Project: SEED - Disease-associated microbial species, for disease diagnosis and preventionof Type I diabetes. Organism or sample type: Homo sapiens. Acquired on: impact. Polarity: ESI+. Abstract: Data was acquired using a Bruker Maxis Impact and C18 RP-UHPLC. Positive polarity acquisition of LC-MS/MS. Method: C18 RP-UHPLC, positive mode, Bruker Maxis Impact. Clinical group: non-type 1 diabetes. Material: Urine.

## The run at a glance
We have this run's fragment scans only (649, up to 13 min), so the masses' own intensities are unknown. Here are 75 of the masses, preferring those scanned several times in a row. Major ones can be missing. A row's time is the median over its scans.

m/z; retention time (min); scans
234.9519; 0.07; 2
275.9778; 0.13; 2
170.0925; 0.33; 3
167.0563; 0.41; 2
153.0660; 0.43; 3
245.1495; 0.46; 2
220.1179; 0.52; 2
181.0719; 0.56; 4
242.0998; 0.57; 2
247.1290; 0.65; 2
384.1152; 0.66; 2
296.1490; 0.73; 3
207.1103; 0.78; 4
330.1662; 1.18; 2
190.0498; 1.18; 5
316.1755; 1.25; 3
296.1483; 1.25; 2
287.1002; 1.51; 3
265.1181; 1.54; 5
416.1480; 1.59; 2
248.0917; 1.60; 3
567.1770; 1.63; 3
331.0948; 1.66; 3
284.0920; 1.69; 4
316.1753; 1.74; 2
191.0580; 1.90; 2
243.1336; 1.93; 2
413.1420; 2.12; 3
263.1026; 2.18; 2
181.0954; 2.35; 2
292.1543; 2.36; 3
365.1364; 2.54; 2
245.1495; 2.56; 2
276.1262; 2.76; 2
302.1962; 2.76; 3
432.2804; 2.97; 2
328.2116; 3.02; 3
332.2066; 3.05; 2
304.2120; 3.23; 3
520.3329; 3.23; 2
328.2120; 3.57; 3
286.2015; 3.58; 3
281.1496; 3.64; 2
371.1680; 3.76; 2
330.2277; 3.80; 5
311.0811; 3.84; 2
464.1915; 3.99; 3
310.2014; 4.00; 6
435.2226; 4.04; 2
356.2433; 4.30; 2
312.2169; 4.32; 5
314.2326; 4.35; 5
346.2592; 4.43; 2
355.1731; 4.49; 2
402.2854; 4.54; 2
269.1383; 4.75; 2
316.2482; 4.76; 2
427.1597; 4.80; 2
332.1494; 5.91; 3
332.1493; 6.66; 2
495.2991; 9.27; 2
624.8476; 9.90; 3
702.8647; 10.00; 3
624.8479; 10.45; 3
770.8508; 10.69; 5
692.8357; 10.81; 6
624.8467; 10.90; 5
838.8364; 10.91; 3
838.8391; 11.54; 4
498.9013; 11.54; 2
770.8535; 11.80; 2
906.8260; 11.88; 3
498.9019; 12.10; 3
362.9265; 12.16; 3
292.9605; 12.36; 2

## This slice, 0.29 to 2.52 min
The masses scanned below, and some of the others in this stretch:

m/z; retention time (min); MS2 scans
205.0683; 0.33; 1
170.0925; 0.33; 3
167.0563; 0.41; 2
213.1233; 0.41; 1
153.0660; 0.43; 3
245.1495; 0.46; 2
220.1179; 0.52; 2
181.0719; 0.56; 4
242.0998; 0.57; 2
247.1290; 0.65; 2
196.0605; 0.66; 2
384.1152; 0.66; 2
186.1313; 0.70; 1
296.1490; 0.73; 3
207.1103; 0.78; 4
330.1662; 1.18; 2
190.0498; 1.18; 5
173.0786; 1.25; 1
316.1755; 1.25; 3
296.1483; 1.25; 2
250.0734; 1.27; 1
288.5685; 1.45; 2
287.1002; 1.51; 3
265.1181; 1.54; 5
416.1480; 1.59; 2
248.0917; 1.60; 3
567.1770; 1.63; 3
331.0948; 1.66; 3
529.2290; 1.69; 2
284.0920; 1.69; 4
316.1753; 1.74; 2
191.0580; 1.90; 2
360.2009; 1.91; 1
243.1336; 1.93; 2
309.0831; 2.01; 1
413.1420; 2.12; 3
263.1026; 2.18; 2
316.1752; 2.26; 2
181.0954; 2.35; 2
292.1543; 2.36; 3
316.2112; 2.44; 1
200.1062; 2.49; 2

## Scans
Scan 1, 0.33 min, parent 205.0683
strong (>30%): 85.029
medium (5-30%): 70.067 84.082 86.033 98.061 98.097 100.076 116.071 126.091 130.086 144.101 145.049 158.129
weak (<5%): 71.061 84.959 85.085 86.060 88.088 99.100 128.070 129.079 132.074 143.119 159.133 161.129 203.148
Small ions: 100.076 C5H10NO+. No confident formula. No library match.

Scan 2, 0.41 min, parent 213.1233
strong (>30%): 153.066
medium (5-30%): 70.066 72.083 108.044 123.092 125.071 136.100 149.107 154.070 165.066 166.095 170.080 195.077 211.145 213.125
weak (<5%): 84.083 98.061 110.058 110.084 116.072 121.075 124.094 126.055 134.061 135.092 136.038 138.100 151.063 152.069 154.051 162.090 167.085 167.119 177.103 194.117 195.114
Likely formula C10H16N2O3 ([M+H]+, ion C10H17N2O3+). (p = 0.87).
Assigned peaks:
98.061: C5H8NO+
108.044: C6H6NO+
123.092: C7H11N2+ (loss of C3H6O3)
125.071: C6H9N2O+ (loss of C4H8O2)
134.061: C8H8NO+
135.092: C8H11N2+ (loss of C2H6O3)
149.107: C9H13N2+ (loss of CH2O2 + H2O)
153.066: C7H9N2O2+ (loss of C3H8O)
165.066: C8H9N2O2+
170.080: C8H12NO3+ (loss of C2H5N)
213.125: C10H17N2O3+ precursor

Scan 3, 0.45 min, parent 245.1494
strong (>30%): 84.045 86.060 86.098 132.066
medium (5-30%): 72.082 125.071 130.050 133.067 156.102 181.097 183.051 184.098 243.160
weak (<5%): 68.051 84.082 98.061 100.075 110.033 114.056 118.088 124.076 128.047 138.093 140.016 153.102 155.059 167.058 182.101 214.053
Likely formula C11H20N2O4 ([M+H]+, ion C11H21N2O4+). (p = 0.97). Likely class: Carboxylic acids and derivatives.
Structure candidates for C11H20N2O4 [M+H]+, most likely first:
isoleucyl-hydroxyproline, CCC(C)C(N)C(=O)N1CC(O)CC1C(=O)O 15%
CC(C)CC(N)C(=O)N1CC(O)CC1C(=O)O 11%
not listed 74%
Assigned peaks:
84.045: C4H6NO+
86.060: C4H8NO+
125.071: C6H9N2O+
130.050: C5H8NO3+
132.066: C5H10NO3+
156.102: C8H14NO2+ (loss of C3H7NO2)
181.097: C9H13N2O2+
184.098: C9H14NO3+ (loss of C2H7NO)

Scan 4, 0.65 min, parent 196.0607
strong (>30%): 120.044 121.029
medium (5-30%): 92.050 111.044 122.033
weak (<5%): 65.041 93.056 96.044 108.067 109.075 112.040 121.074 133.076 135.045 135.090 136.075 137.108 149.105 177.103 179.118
Likely formula C9H9NO4 ([M+H]+, ion C9H10NO4+). (p = 0.97).
Structure candidates for C9H9NO4 [M+H]+, most likely first:
Salicyluric acid, O=C(O)CNC(=O)c1ccccc1O 9%
4-Hydroxyhippuric acid, O=C(O)CNC(=O)c1ccc(O)cc1 5%
m-Hydroxyhippuric acid, O=C(O)CNC(=O)c1cccc(O)c1 4%
not listed 82%
Assigned peaks:
92.050: C6H6N+
111.044: C6H7O2+ (loss of C3H3NO2)
120.044: C7H6NO+ (loss of C2H4O3)
121.029: C7H5O2+ (loss of C2H5NO2)

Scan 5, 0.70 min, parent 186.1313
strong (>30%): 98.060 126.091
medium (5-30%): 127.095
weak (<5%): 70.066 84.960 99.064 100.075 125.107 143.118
Tentatively N-[3-(2-oxopyrrolidin-1-yl)propyl]acetamide, CC(=O)NCCCN1CCCC1=O (C9H16N2O2, [M+H]+). (p = 0.69) Likely class: Pyrrolidines. The selected precursor is its M+1 isotope peak.

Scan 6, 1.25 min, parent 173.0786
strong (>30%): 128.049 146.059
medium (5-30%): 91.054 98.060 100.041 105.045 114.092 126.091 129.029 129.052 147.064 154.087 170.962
Small ions: 105.045 C6H5N2+. No confident formula. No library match.

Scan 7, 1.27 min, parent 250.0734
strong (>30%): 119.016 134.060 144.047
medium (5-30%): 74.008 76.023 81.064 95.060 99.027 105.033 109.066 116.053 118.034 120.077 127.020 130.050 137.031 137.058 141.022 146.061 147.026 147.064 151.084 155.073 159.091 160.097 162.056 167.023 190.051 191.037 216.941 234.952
Likely formula C9H15NO5S ([M+H]+, ion C9H16NO5S+). This scan alone may not settle the call. (p = 0.87).
Structure candidates for C9H15NO5S [M+H]+, most likely first:
CC(=O)NC(CSCC(C)C(=O)O)C(=O)O 21%
2-(2-acetamido-2-carboxyethyl)sulfanylbutanoic acid, CCC(SCC(NC(C)=O)C(=O)O)C(=O)O 3%
not listed 76%
Assigned peaks:
99.027: C5H7S+
105.033: C7H5O+
109.066: C7H9O+
116.053: C5H10NS+
119.016: C4H7O2S+
130.050: C5H8NO3+
134.060: C8H8NO+
141.022: C3H9O4S+
160.097: C7H14NO3+ (loss of C2H2O2S)
191.037: C7H11O4S+ (loss of C2H5NO)

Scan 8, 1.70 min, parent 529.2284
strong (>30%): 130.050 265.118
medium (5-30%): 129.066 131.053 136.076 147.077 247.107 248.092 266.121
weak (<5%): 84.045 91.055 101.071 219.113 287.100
Composition C26H33N4O8+; not identified further. (p = 1.00). Likely class: Carboxylic acids and derivatives.
Assigned peaks:
84.045: C4H6NO+
129.066: C5H9N2O2+
130.050: C5H8NO3+
136.076: C8H10NO+
147.077: C5H11N2O3+
247.107: C13H15N2O3+
248.092: C13H14NO4+
265.118: C13H17N2O4+

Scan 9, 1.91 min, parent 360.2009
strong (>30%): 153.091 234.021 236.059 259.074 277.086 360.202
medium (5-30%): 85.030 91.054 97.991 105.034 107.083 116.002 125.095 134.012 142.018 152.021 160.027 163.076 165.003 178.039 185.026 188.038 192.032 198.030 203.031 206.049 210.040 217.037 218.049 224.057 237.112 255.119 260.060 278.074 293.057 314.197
Likely calcium adduct ion: CaC17H36O3S+. (p = 0.55)

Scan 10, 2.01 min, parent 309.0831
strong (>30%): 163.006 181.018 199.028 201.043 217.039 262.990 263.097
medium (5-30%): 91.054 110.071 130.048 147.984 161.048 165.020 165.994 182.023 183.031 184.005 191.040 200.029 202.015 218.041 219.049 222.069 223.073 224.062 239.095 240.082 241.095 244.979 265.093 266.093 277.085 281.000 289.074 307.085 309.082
Likely calcium adduct ion: CaC14H21O3S+. (p = 0.57)

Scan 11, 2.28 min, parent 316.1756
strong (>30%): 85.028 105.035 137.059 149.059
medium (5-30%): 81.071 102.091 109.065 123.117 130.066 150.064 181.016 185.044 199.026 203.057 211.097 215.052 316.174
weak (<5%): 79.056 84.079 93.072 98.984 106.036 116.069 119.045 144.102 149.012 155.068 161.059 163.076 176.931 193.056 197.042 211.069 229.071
A weak lead: CAR 8:2;O2, C15H25NO6, [M+H]+. (p = 0.55).
Assigned peaks:
81.071: C6H9+
85.028: C4H5O2+
102.091: C5H12NO+
109.065: C7H9O+
123.117: C9H15+
130.066: C9H8N+
137.059: C8H9O2+
149.059: C9H9O2+
211.097: C11H15O4+
316.174: C15H26NO6+ precursor

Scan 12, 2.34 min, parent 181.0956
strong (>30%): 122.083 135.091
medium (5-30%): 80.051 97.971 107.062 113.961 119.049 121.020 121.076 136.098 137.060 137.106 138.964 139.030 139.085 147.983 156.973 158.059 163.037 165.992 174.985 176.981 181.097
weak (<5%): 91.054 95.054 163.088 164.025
Precursor loses C2H4O2 to 121.076. Small ions: 135.091 C8H11N2+, 121.076 C7H9N2+. No confident formula. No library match.

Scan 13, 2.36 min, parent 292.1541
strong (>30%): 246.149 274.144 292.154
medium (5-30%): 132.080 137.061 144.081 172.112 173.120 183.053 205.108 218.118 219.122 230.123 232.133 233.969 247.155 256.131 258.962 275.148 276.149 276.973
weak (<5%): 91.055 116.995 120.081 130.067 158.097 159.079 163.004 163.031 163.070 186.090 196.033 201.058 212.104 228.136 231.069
Likely formula C16H21NO4 ([M+H]+, ion C16H22NO4+). (p = 0.79).
Structure candidates for C16H21NO4 [M+H]+, most likely first:
O=C1CC2CC3C(=O)C4(O)N5CCCC13C4(C2)C(O)CC5 20%
O=C1C=C2C(O)(CCCN3CCC4=CCC(O)CC423)CO1 4%
not listed 76%
Assigned peaks:
91.055: C7H7+
120.081: C8H10N+
132.080: C9H10N+
144.081: C10H10N+
172.112: C12H14N+
173.120: C12H15N+•
218.118: C13H16NO2+ (loss of C3H6O2)
232.133: C14H18NO2+ (loss of C2H4O2)
246.149: C15H20NO2+ (loss of CH2O2)
274.144: C16H20NO3+ (loss of H2O)
292.154: C16H22NO4+ precursor

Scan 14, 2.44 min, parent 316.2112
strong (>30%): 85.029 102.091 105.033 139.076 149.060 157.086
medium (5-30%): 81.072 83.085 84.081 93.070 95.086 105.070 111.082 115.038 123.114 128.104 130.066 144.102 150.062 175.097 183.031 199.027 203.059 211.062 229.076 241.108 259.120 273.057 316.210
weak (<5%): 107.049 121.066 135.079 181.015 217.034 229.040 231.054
Level 3: CAR 9:1;O | C16H29NO5 | [M+H]+.
Assigned peaks:
83.085: C6H11+
84.081: C5H10N+
85.029: C4H5O2+
93.070: C7H9+
95.086: C7H11+
102.091: C5H12NO+
105.033: C7H5O+
105.070: C8H9+
107.049: C7H7O+
115.038: C5H7O3+
121.066: C8H9O+
130.066: C9H8N+
139.076: C8H11O2+
144.102: C7H14NO2+
149.060: C9H9O2+
157.086: C8H13O3+
175.097: C8H15O4+
316.210: C16H30NO5+ precursor

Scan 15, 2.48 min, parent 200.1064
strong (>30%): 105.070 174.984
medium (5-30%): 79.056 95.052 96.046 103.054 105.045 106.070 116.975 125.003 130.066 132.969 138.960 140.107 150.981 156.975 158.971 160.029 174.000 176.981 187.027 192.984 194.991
Tentative composition C13H14NO+. The call may need more than this one scan.

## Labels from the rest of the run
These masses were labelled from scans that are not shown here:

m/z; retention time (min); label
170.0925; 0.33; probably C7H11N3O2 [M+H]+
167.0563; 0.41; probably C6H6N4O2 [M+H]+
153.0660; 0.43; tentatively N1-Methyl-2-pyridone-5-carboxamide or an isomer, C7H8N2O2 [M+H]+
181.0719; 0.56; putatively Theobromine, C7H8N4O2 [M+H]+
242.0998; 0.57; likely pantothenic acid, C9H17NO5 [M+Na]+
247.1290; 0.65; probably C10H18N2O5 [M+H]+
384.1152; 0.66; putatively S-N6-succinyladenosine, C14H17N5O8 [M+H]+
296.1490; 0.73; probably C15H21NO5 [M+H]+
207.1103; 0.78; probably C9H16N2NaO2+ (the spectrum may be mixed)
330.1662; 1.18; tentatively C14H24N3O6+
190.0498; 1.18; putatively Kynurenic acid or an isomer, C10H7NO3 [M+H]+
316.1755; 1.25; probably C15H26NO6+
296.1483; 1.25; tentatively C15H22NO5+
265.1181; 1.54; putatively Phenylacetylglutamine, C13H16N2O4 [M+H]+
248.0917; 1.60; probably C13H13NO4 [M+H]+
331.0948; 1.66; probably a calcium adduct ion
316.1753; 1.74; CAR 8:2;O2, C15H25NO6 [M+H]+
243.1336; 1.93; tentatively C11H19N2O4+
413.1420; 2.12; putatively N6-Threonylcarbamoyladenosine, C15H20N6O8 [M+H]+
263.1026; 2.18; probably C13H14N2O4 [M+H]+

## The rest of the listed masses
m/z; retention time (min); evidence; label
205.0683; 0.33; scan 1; unassigned
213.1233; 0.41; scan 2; probably C10H16N2O3 [M+H]+
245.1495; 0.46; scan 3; probably C11H20N2O4 [M+H]+
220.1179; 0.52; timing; probably [M+H]+ of the molecule that gives 242.0998 (likely pantothenic acid)
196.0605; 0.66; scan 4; probably C9H9NO4 [M+H]+
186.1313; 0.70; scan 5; perhaps an isotope peak of C9H17N2O2+
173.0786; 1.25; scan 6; unassigned
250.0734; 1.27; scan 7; probably C9H15NO5S [M+H]+
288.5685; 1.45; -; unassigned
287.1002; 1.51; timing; probably [M+Na]+ of the molecule that gives 265.1181 (putatively Phenylacetylglutamine)
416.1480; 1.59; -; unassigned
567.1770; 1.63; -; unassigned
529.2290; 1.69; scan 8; C26H33N4O8+
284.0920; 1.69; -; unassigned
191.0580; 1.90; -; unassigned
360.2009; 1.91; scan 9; probably a calcium adduct ion
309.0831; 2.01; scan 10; probably a calcium adduct ion
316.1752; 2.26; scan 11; tentatively CAR 8:2;O2, C15H25NO6 [M+H]+
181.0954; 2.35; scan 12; unassigned
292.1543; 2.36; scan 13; probably C16H21NO4 [M+H]+
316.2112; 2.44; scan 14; CAR 9:1;O, C16H29NO5 [M+H]+
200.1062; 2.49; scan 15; tentatively C13H14NO+

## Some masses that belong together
- At 0.57 min, 2 masses probably come from one molecule, likely pantothenic acid (C9H17NO5): 242.0998 [M+Na]+ and 220.1179 [M+H]+.
- At 1.54 min, 2 masses probably come from one molecule, putatively Phenylacetylglutamine (C13H16N2O4): 265.1181 [M+H]+ and 287.1002 [M+Na]+.